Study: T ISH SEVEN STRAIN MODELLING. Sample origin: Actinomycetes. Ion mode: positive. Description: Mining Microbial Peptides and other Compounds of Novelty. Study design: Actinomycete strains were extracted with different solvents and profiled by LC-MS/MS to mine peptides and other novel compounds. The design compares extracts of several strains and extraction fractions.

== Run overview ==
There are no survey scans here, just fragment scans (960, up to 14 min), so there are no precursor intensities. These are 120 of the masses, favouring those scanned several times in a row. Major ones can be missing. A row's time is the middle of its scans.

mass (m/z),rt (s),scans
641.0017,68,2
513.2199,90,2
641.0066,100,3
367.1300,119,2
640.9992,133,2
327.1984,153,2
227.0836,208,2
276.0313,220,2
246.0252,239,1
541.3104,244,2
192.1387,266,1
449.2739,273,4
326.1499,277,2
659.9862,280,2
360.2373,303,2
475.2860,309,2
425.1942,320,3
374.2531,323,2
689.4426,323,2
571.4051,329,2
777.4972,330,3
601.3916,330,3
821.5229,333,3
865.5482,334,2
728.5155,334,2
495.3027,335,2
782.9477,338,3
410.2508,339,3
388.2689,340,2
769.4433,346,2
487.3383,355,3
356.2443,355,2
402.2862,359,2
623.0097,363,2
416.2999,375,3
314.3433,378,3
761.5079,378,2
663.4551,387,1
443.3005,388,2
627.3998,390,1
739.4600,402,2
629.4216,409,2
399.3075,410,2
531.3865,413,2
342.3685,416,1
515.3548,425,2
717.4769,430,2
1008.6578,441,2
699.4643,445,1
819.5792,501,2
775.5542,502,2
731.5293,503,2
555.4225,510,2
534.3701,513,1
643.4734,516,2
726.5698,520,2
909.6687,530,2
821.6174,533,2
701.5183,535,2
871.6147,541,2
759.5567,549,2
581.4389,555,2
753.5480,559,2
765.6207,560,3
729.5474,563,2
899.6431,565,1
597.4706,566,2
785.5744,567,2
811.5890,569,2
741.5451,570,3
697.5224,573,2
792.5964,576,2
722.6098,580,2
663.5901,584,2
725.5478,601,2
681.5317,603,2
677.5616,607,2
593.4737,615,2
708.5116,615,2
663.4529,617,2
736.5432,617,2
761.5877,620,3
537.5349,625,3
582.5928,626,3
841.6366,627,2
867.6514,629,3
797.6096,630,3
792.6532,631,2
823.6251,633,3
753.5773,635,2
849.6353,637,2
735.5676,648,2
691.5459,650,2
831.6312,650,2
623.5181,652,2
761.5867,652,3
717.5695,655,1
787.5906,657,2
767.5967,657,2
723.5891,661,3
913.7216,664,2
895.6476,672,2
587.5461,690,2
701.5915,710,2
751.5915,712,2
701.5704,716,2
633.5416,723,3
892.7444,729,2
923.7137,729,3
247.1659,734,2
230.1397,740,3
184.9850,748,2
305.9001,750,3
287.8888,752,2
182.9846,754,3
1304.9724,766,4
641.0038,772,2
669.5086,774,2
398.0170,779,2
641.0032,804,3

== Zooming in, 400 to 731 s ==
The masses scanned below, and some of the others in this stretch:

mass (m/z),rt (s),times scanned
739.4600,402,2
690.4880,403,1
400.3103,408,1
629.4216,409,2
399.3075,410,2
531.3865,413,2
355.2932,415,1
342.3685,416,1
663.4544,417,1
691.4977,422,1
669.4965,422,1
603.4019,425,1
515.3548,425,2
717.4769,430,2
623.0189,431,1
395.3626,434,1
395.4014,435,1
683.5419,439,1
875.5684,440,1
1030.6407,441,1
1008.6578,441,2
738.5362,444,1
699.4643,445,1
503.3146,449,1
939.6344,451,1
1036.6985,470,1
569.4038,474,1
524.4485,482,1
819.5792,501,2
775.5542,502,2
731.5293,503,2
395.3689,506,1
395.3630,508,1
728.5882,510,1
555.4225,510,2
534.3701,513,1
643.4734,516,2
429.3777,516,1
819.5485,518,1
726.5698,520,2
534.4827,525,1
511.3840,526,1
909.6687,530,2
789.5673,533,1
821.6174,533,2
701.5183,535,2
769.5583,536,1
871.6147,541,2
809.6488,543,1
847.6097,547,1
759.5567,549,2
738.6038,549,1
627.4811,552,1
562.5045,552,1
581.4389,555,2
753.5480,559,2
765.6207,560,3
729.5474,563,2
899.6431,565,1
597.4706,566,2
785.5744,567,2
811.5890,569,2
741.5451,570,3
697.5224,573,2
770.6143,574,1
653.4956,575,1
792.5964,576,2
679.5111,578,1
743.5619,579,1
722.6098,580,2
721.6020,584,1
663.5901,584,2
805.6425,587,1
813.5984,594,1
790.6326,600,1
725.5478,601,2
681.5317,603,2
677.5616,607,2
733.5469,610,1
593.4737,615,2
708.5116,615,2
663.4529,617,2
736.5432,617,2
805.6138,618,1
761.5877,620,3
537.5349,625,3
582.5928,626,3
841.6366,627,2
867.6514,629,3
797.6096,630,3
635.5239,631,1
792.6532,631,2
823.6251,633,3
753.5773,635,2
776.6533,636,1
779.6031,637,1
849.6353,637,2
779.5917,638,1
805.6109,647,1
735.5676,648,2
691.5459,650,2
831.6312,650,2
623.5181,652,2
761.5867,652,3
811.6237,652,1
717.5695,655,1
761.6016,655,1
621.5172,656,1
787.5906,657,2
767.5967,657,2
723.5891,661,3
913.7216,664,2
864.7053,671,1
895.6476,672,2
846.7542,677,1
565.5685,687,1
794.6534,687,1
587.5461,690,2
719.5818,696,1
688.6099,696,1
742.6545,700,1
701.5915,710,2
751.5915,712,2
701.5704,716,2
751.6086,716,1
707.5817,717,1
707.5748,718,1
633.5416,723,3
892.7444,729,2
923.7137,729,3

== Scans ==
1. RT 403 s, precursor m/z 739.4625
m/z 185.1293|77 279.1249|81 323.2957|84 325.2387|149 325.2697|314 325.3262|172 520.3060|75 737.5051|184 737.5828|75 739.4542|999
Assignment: No formula scored well. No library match.

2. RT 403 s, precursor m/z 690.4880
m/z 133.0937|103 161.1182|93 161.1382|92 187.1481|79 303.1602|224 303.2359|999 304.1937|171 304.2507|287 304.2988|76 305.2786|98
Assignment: By mass alone: 161.1382 C6H17N4O+. No formula scored well. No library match.

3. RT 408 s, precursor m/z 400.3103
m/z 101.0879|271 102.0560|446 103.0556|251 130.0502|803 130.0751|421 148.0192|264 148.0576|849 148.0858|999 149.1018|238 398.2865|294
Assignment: By mass alone: 102.0560 C4H8NO2+. No formula scored well. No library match.

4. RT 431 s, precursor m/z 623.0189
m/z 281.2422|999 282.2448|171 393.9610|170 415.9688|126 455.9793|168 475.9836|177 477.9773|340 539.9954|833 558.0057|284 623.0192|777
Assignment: Likely inorganic or metal-containing ion.

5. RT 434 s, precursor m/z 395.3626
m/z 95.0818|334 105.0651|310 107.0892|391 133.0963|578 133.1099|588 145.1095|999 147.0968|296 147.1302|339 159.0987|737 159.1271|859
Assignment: By mass alone: 133.0963 C5H13N2O2+, 105.0651 C3H9N2O2+. No formula scored well. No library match.

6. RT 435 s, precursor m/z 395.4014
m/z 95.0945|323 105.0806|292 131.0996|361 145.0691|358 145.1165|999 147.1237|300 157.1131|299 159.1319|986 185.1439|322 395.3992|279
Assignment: By mass alone: 147.1237 C5H15N4O+. No formula scored well. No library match.

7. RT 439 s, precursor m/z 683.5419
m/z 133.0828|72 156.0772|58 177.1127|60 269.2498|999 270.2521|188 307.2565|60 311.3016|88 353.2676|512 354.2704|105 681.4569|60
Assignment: Ion formula C38H76NaO8+; adduct and structure open. A better scan would help confirm this.

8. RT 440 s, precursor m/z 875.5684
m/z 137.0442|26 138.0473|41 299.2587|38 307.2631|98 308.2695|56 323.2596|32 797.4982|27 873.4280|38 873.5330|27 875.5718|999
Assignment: No formula scored well. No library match.

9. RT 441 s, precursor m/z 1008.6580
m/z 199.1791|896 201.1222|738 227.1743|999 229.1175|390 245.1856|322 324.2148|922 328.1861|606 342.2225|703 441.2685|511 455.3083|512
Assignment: Likely formula C51H89N7O13 ([M+H]+, ion C51H90N7O13+). Class: Peptidomimetics.
Chance of each structure for C51H89N7O13 [M+H]+:
  Surfactin A, CC(C)CCCCCCCC1CC(=O)NC(CCC(=O)O)C(=O)NC(CC(C)C)C(=O)NC(CC(C)C)C(=O)NC(C(C)C)C(=O)NC(CC(=O)O)C(=O)NC(CC(C)C)C(=O)NC(CC(C)C)C(=O)O1 10%
  CCC(C)CCCCCCC1CC(=O)NC(CCC(=O)O)C(=O)NC(CC(C)C)C(=O)NC(CC(C)C)C(=O)NC(C(C)C)C(=O)NC(CC(=O)O)C(=O)NC(CC(C)C)C(=O)NC(CC(C)C)C(=O)O1 8%
  CCC(C)C1NC(=O)C(CC(C)C)NC(=O)C(CC(=O)O)NC(=O)C(C(C)C)NC(=O)C(CC(C)C)NC(=O)C(CC(C)C)NC(=O)C(CCC(=O)O)NC(=O)CC(CCCCCCCC(C)C)OC1=O 6%
  CCC(C)CCCCCCC1CC(=O)NC(CCC(=O)O)C(=O)NC(CC(C)C)C(=O)NC(CC(C)C)C(=O)NC(C(C)C)C(=O)NC(CC(=O)O)C(=O)NC(CC(C)C)C(=O)NC(C(C)CC)C(=O)O1 4%
  something else 72%
Assigned peaks:
  199.1791: C11H23N2O+
  201.1222: C9H17N2O3+
  227.1743: C12H23N2O2+
  245.1856: C12H25N2O3+

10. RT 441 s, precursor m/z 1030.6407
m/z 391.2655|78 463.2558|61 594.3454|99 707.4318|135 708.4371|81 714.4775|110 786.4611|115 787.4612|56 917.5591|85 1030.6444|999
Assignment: Elutes with scan 9, and the two masses fit one molecule, C51H89N7O13, as [M+H]+ there and [M+Na]+ here. Tentatively Digyalipopeptide A, CC(C)CCCCCCCCCC1CC(=O)NC(CCC(=O)O)C(=O)NC(C(C)C)C(=O)NC(CC(=O)O)C(=O)NC(CC(C)C)C(=O)NC(C(C)C)C(=O)NC(CC(C)C)C(=O)NC(C(C)C)C(=O)O1 or a related isomer (C51H89N7O13, [M+Na]+). Class: Peptidomimetics. Another ion of the same compound would help confirm this.

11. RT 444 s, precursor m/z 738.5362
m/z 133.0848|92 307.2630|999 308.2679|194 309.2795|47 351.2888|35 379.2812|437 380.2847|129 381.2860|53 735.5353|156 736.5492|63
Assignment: Tentatively CCCCCC=CCC=CCCCCCCCC(=O)OCCOCCOCCOCCOCCOCCOCCOCCOCCOCCO or a related isomer (C38H72O12, [M+NH4]+). A better scan would help confirm this.
Assigned peaks:
  133.0848: C6H13O3+
  307.2630: C20H35O2+
  309.2795: C20H37O2+
  379.2812: C23H39O4+

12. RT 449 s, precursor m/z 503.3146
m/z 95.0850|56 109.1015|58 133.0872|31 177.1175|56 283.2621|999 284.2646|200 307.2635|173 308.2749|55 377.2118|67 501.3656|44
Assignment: By mass alone: 109.1015 C8H13+, 95.0850 C7H11+. No formula scored well. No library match.

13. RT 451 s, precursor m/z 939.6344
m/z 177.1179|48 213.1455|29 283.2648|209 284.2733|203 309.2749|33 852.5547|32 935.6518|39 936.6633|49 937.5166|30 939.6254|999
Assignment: No formula scored well. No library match.

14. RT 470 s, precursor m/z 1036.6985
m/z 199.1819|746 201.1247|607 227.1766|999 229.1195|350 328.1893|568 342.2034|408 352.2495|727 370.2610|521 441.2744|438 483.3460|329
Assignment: Likely formula C53H93N7O13 ([M+H]+, ion C53H94N7O13+). A better scan would help confirm this.
Chance of each structure for C53H93N7O13 [M+H]+:
  Surfactin C, CC(C)CCCCCCCCCC1CC(O)=NC(CCC(=O)O)C(O)=NC(CC(C)C)C(O)=NC(CC(C)C)C(O)=NC(C(C)C)C(O)=NC(CC(=O)O)C(O)=NC(CC(C)C)C(O)=NC(CC(C)C)C(=O)O1 9%
  CCCCCCCCCCCCC1CC(=O)NC(CCC(=O)O)C(=O)NC(CC(C)C)C(=O)NC(CC(C)C)C(=O)NC(C(C)C)C(=O)NC(CC(=O)O)C(=O)NC(CC(C)C)C(=O)NC(CC(C)C)C(=O)O1 9%
  CCC(C)CCCCCCCCC1CC(O)=NC(CCC(=O)O)C(O)=NC(CC(C)C)C(O)=NC(CC(C)C)C(O)=NC(C(C)C)C(O)=NC(CC(=O)O)C(O)=NC(CC(C)C)C(O)=NC(CC(C)C)C(=O)O1 5%
  CC(C)CCCCCCCCCCC1OC(=O)C(CC(C)C)NC(=O)C(CC(C)C)NC(=O)C(CC(=O)O)NC(=O)C(C(C)C)NC(=O)C(CC(C)C)NC(=O)C(CC(C)C)NC(=O)C(CCC(=O)O)NC1=O 3%
  something else 74%
Assigned peaks:
  227.1766: C12H23N2O2+
  370.2610: C21H32N5O+

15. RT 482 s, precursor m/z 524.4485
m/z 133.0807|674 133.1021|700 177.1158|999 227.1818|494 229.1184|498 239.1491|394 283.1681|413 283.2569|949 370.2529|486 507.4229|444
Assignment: Tentative composition C28H62NO7+. A better scan would help confirm this. Some main peaks are unassigned, so the spectrum may be mixed.

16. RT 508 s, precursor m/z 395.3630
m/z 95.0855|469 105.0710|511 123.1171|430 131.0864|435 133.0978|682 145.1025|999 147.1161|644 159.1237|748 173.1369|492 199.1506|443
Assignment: By mass alone: 147.1161 C11H15+, 131.0864 C10H11+, 123.1171 C9H15+, 95.0855 C7H11+. No formula scored well. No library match.

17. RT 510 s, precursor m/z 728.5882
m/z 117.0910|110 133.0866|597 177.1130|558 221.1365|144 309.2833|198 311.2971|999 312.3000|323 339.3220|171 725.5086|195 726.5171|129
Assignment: Likely formula C38H78O11 ([M+NH4]+, ion C38H82NO11+).

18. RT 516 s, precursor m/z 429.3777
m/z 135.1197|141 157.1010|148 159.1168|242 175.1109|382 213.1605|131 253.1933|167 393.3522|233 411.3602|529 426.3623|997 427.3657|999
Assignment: By mass alone: 159.1168 C12H15+, 157.1010 C12H13+. No formula scored well. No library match.

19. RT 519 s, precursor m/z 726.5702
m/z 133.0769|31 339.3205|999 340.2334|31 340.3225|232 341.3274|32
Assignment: Likely formula C38H76O11 ([M+NH4]+, ion C38H80NO11+). Some main peaks are unassigned, so the spectrum may be mixed.

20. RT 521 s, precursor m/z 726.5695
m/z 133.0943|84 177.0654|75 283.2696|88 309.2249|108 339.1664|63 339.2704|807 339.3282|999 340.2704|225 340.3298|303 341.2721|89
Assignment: Tentative composition C38H80NO11+. A better scan would help confirm this.

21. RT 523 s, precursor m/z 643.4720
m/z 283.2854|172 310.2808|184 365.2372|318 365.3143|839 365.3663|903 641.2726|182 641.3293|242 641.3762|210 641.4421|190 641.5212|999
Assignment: No formula scored well. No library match.

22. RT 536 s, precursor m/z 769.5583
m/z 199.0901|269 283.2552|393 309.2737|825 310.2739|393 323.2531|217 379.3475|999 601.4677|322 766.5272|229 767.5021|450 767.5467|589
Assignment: No formula scored well. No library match.

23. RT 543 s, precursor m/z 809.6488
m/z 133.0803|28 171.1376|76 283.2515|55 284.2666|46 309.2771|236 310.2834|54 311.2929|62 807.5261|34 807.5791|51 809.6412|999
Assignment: Tentatively CCCCCCCCCCCCCCCCCC(=O)OCCOCCOCCOCCOCCOCCOC(=O)CCCCCCCCCCCCCCC or a related isomer (C46H90O9, [M+Na]+). Another ion of the same compound would help confirm this.
Assigned peaks:
  171.1376: C10H19O2+
  311.2929: C20H39O2+
  809.6412: C46H90NaO9+ precursor

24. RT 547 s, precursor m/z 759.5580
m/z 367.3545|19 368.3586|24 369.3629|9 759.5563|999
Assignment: Tentative composition C40H80NaO11+.

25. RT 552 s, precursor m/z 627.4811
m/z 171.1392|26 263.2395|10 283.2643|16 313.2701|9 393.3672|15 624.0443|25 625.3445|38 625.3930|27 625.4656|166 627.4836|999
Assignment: Tentative composition C36H67O8+.

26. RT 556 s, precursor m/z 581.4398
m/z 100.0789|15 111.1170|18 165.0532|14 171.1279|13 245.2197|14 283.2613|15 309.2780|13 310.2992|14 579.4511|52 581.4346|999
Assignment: By mass alone: 111.1170 C8H15+. No formula scored well. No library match.

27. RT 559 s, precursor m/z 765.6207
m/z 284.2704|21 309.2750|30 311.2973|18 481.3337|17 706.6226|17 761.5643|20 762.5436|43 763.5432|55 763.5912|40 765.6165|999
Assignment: Tentative composition C44H86NaO8+. Another ion of the same compound would help confirm this.

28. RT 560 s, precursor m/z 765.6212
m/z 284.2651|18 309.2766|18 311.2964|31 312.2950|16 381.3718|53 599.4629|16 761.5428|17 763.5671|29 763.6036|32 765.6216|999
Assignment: Tentative composition C44H86NaO8+. Another ion of the same compound would help confirm this.

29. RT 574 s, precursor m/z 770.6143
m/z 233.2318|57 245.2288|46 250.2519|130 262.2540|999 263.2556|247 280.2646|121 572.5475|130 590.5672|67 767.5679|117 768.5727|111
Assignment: Lipid HexCer 38:2;O3 (C44H83NO9, [M+H]+); chains and positions are not fixed.
Assigned peaks:
  250.2519: C17H32N+
  262.2540: C18H32N+
  280.2646: C18H34NO+
  590.5672: C42H72N+

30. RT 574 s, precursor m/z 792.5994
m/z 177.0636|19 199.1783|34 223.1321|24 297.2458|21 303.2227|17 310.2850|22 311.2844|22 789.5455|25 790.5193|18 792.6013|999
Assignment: Appears at about the same time as scan 29, and together they fit one molecule, C44H83NO9, as [M+H]+ there and [M+Na]+ here. That would make the ion C44H83NNaO9+.
Assigned peaks:
  223.1321: C13H19O3+
  792.6013: C44H83NNaO9+ precursor

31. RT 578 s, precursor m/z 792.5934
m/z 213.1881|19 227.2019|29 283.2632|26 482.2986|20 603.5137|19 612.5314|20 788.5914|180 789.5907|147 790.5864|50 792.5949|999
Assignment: Elutes with scan 29, and together they fit one molecule, C44H83NO9, as [M+H]+ there and [M+Na]+ here. The ion is then C44H83NNaO9+.

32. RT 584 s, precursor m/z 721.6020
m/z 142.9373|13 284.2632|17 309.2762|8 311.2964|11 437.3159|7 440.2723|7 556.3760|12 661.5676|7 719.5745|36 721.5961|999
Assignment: Tentative composition C44H81O7+. A better scan would help confirm this.

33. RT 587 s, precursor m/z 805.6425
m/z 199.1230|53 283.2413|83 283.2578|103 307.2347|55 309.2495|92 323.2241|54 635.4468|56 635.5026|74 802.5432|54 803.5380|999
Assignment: Tentative composition C44H90N2O8P+.

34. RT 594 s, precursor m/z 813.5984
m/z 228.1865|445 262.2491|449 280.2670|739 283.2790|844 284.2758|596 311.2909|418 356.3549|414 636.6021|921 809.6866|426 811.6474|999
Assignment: No formula scored well. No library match.

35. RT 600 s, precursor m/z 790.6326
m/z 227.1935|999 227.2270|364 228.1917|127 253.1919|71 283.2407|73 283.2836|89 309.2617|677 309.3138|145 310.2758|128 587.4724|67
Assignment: Tentative composition C44H89NO8P+. Class: Glycerophospholipids.
Assigned peaks:
  253.1919: C12H30O3P+
  283.2407: C21H31+
  309.3138: C21H41O+
  310.2758: C19H36NO2+

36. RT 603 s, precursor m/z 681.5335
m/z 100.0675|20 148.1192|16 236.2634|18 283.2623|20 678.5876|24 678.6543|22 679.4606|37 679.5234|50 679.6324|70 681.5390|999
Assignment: No formula scored well. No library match.

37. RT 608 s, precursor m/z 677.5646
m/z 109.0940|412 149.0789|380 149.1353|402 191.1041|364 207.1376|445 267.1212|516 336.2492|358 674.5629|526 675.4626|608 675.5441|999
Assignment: Tentative composition C42H77O6+. A better scan would help confirm this.

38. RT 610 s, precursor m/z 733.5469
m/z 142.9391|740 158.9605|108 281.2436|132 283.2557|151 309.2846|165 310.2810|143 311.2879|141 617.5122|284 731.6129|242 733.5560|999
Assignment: No formula scored well. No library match.

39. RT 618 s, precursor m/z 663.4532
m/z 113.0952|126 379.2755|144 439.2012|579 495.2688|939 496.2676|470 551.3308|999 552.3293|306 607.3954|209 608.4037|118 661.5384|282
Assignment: Likely formula C42H63O4P ([M+H]+, ion C42H64O4P+). Class: Organic phosphoric acids and derivatives.
Chance of each structure for C42H63O4P [M+H]+:
  Tris(2,4-di-tert-butylphenyl)phosphate, CC(C)(C)c1ccc(OP(=O)(Oc2ccc(C(C)(C)C)cc2C(C)(C)C)Oc2ccc(C(C)(C)C)cc2C(C)(C)C)c(C(C)(C)C)c1 45%
  tris(2,6-ditert-butylphenyl) phosphate, CC(C)(C)c1cccc(C(C)(C)C)c1OP(=O)(Oc1c(C(C)(C)C)cccc1C(C)(C)C)Oc1c(C(C)(C)C)cccc1C(C)(C)C 6%
  tris(2,5-ditert-butylphenyl) phosphate, CC(C)(C)c1ccc(C(C)(C)C)c(OP(=O)(Oc2cc(C(C)(C)C)ccc2C(C)(C)C)Oc2cc(C(C)(C)C)ccc2C(C)(C)C)c1 5%
  tris(2,3-ditert-butylphenyl) phosphate, CC(C)(C)c1cccc(OP(=O)(Oc2cccc(C(C)(C)C)c2C(C)(C)C)Oc2cccc(C(C)(C)C)c2C(C)(C)C)c1C(C)(C)C 5%
  something else 39%
Assigned peaks:
  113.0952: C7H13O+
  439.2012: C26H32O4P+
  495.2688: C30H40O4P+ loss of C12H24
  551.3308: C34H48O4P+ loss of C8H16

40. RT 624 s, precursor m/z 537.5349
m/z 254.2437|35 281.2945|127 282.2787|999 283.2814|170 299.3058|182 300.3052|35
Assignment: Tentatively N-[2-(hexadecanoylamino)ethyl]hexadecanamide, CCCCCCCCCCCCCCCC(=O)NCCNC(=O)CCCCCCCCCCCCCCC or a related isomer (C34H68N2O2, [M+H]+). Class: Fatty Acyls.
Assigned peaks:
  281.2945: C18H37N2+
  282.2787: C18H36NO+
  299.3058: C18H39N2O+

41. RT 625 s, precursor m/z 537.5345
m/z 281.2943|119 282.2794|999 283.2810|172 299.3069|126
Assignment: Tentatively N-[2-(hexadecanoylamino)ethyl]hexadecanamide, CCCCCCCCCCCCCCCC(=O)NCCNC(=O)CCCCCCCCCCCCCCC or a related isomer (C34H68N2O2, [M+H]+). Class: Fatty Acyls.
Assigned peaks:
  281.2943: C18H37N2+
  282.2794: C18H36NO+
  299.3069: C18H39N2O+

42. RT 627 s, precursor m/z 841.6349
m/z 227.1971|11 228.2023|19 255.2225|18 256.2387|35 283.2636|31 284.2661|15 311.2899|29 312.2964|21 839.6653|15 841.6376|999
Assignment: No formula scored well. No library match.

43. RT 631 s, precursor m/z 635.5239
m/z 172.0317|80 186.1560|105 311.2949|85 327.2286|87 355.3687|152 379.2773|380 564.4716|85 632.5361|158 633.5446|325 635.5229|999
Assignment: Tentative composition C39H71O6+. Some main peaks are unassigned, so the spectrum may be mixed.

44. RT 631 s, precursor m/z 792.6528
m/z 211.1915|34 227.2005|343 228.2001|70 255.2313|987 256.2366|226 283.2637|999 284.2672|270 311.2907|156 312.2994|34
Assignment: Tentative composition C44H90NO10+.
Chance of each structure for C44H86O10 [M+NH4]+:
  CCCCCCCCCCCCCCCCCC(=O)OCCOCCOCCOCCOCCOCCOCCOC(=O)CCCCCCCCCCC 44%
  something else 56%
Assigned peaks:
  227.2005: C14H27O2+
  255.2313: C16H31O2+
  283.2637: C18H35O2+

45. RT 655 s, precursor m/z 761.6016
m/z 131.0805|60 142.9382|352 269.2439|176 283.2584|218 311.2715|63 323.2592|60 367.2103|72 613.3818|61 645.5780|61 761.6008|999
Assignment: By mass alone: 131.0805 C5H11N2O2+. No formula scored well. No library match.

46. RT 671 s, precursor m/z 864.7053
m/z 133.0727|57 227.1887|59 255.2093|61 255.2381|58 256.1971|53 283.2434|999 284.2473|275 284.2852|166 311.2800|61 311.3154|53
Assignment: Tentative composition C55H94NO6+.
Assigned peaks:
  255.2093: C19H27+
  283.2434: C21H31+

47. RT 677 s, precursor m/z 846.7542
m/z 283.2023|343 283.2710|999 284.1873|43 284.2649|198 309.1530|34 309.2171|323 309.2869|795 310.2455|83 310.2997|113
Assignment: Tentative composition C53H100NO6+. Some main peaks are unassigned, so the spectrum may be mixed.

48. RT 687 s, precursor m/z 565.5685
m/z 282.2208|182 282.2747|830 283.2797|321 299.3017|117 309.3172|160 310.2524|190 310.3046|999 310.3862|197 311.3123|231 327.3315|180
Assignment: Tentative composition C36H73N2O2+. Some main peaks are unassigned, so the spectrum may be mixed.

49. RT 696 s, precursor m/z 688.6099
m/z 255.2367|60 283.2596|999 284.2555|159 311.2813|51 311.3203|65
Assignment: Ion formula C40H82NO7+; adduct and structure open. A better scan would help confirm this. Some main peaks are unassigned, so the spectrum may be mixed.

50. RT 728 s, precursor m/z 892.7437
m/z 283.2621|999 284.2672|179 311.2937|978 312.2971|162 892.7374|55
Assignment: [M+NH4]+ of C50H98O11; probably CCCCCCCCCCCCCCCCCC(=O)OCCOCCOCCOCCOCCOCCOCCOCCOC(=O)CCCCCCCCCCCCCCC or a near isomer. Class: Glycerolipids.
Assigned peaks:
  283.2621: C18H35O2+
  311.2937: C20H39O2+
  892.7374: C50H102NO11+ precursor

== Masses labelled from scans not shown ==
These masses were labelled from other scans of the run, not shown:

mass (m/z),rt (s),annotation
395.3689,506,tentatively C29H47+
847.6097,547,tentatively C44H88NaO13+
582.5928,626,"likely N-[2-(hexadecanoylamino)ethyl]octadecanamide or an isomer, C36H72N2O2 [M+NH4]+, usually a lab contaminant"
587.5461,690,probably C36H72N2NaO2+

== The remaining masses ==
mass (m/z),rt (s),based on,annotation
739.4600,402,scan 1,unassigned
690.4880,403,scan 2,unassigned
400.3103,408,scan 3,unassigned
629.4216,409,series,"probably a PEG-type polymer or detergent, in a series 44.026 Da apart in neutral mass"
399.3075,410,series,"probably a PEG-type polymer or detergent, in a series 44.026 Da apart in neutral mass"
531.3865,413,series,"probably a PEG-type polymer or detergent, in a series 44.026 Da apart in neutral mass"
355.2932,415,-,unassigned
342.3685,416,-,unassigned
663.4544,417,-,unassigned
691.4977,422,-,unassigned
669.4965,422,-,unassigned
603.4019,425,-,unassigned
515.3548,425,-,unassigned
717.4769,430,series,"probably a PEG-type polymer or detergent, in a series 44.026 Da apart in neutral mass"
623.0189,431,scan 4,probably an inorganic or metal-containing ion
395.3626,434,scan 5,unassigned
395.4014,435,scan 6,unassigned
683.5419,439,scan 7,probably C38H76NaO8+
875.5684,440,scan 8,unassigned
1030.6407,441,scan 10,"tentatively Digyalipopeptide A or an isomer, C51H89N7O13 [M+Na]+"
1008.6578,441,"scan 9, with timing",probably [M+H]+ of the molecule that gives 1030.6407 (tentatively Digyalipopeptide A or an isomer)
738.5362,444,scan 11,"tentatively CCCCCC=CCC=CCCCCCCCC(=O)OCCOCCOCCOCCOCCOCCOCCOCCOCCOCCO or an isomer, C38H72O12 [M+NH4]+, usually a lab contaminant"
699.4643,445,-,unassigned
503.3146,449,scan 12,unassigned
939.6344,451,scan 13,unassigned
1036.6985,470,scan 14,probably C53H93N7O13 [M+H]+
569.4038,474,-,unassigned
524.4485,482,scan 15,tentatively C28H62NO7+ (the spectrum may be mixed)
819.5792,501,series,"probably a PEG-type polymer or detergent, in a series 44.026 Da apart in neutral mass"
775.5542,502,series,"probably a PEG-type polymer or detergent, in a series 44.026 Da apart in neutral mass"
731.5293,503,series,"probably a PEG-type polymer or detergent, in a series 44.026 Da apart in neutral mass"
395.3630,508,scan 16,unassigned
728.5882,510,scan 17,probably C38H78O11 [M+NH4]+
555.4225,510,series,"probably a PEG-type polymer or detergent, in a series 44.026 Da apart in neutral mass"
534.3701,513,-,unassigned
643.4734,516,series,"probably a PEG-type polymer or detergent, in a series 44.026 Da apart in neutral mass"
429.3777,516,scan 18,unassigned
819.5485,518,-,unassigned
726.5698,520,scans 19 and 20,probably C38H76O11 [M+NH4]+ (the spectrum may be mixed)
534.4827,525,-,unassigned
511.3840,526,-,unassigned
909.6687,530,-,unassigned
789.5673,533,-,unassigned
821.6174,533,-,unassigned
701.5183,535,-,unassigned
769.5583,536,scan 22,unassigned
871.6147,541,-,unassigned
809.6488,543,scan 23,"tentatively CCCCCCCCCCCCCCCCCC(=O)OCCOCCOCCOCCOCCOCCOC(=O)CCCCCCCCCCCCCCC or an isomer, C46H90O9 [M+Na]+, usually a lab contaminant"
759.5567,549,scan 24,tentatively C40H80NaO11+
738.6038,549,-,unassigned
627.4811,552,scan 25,tentatively C36H67O8+
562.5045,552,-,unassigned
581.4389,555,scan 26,unassigned
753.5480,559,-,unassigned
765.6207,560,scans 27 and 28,tentatively C44H86NaO8+
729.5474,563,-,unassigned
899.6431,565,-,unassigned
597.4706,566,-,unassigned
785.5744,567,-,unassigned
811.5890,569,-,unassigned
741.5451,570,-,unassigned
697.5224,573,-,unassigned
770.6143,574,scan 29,"HexCer 38:2;O3, C44H83NO9 [M+H]+"
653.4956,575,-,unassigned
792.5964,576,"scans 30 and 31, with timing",probably [M+Na]+ of the molecule that gives 770.6143 (HexCer 38:2;O3)
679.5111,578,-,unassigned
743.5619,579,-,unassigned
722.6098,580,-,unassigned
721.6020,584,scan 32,tentatively C44H81O7+
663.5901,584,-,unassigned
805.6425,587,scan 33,tentatively C44H90N2O8P+
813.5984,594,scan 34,unassigned
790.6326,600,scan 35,tentatively C44H89NO8P+
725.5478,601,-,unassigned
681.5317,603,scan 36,unassigned
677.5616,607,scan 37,tentatively C42H77O6+
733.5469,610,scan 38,unassigned
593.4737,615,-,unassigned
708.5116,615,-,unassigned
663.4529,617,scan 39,probably C42H63O4P [M+H]+
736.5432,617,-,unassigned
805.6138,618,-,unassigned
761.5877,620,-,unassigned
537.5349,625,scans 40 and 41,"tentatively N-[2-(hexadecanoylamino)ethyl]hexadecanamide or an isomer, C34H68N2O2 [M+H]+, usually a lab contaminant"
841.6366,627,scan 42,unassigned
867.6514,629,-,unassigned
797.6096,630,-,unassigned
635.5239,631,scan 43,tentatively C39H71O6+ (the spectrum may be mixed)
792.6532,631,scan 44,tentatively C44H90NO10+
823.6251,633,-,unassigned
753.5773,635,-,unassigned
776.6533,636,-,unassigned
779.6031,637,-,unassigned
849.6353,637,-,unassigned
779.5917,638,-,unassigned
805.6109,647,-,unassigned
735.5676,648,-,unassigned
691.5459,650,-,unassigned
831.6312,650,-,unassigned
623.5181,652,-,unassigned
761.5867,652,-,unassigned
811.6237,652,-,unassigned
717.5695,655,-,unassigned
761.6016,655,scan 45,unassigned
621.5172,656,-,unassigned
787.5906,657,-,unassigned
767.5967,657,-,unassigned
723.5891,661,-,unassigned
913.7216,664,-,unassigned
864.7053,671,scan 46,tentatively C55H94NO6+
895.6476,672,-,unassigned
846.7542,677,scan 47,tentatively C53H100NO6+ (the spectrum may be mixed)
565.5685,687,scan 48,tentatively C36H73N2O2+ (the spectrum may be mixed)
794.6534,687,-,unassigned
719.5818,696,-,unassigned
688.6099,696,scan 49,probably C40H82NO7+ (the spectrum may be mixed)
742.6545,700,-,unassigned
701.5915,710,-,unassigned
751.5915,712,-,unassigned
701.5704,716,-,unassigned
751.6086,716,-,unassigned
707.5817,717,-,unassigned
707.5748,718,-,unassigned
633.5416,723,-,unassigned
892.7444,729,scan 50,"likely CCCCCCCCCCCCCCCCCC(=O)OCCOCCOCCOCCOCCOCCOCCOCCOC(=O)CCCCCCCCCCCCCCC or an isomer, C50H98O11 [M+NH4]+, usually a lab contaminant"
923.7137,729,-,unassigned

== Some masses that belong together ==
- At 441 s, 2 masses probably come from one molecule, tentatively Digyalipopeptide A or an isomer (C51H89N7O13): 1030.6407 [M+Na]+ and 1008.6578 [M+H]+.
- At 574 s, 2 masses probably come from one molecule, HexCer 38:2;O3 (C44H83NO9): 770.6143 [M+H]+ and 792.5964 [M+Na]+.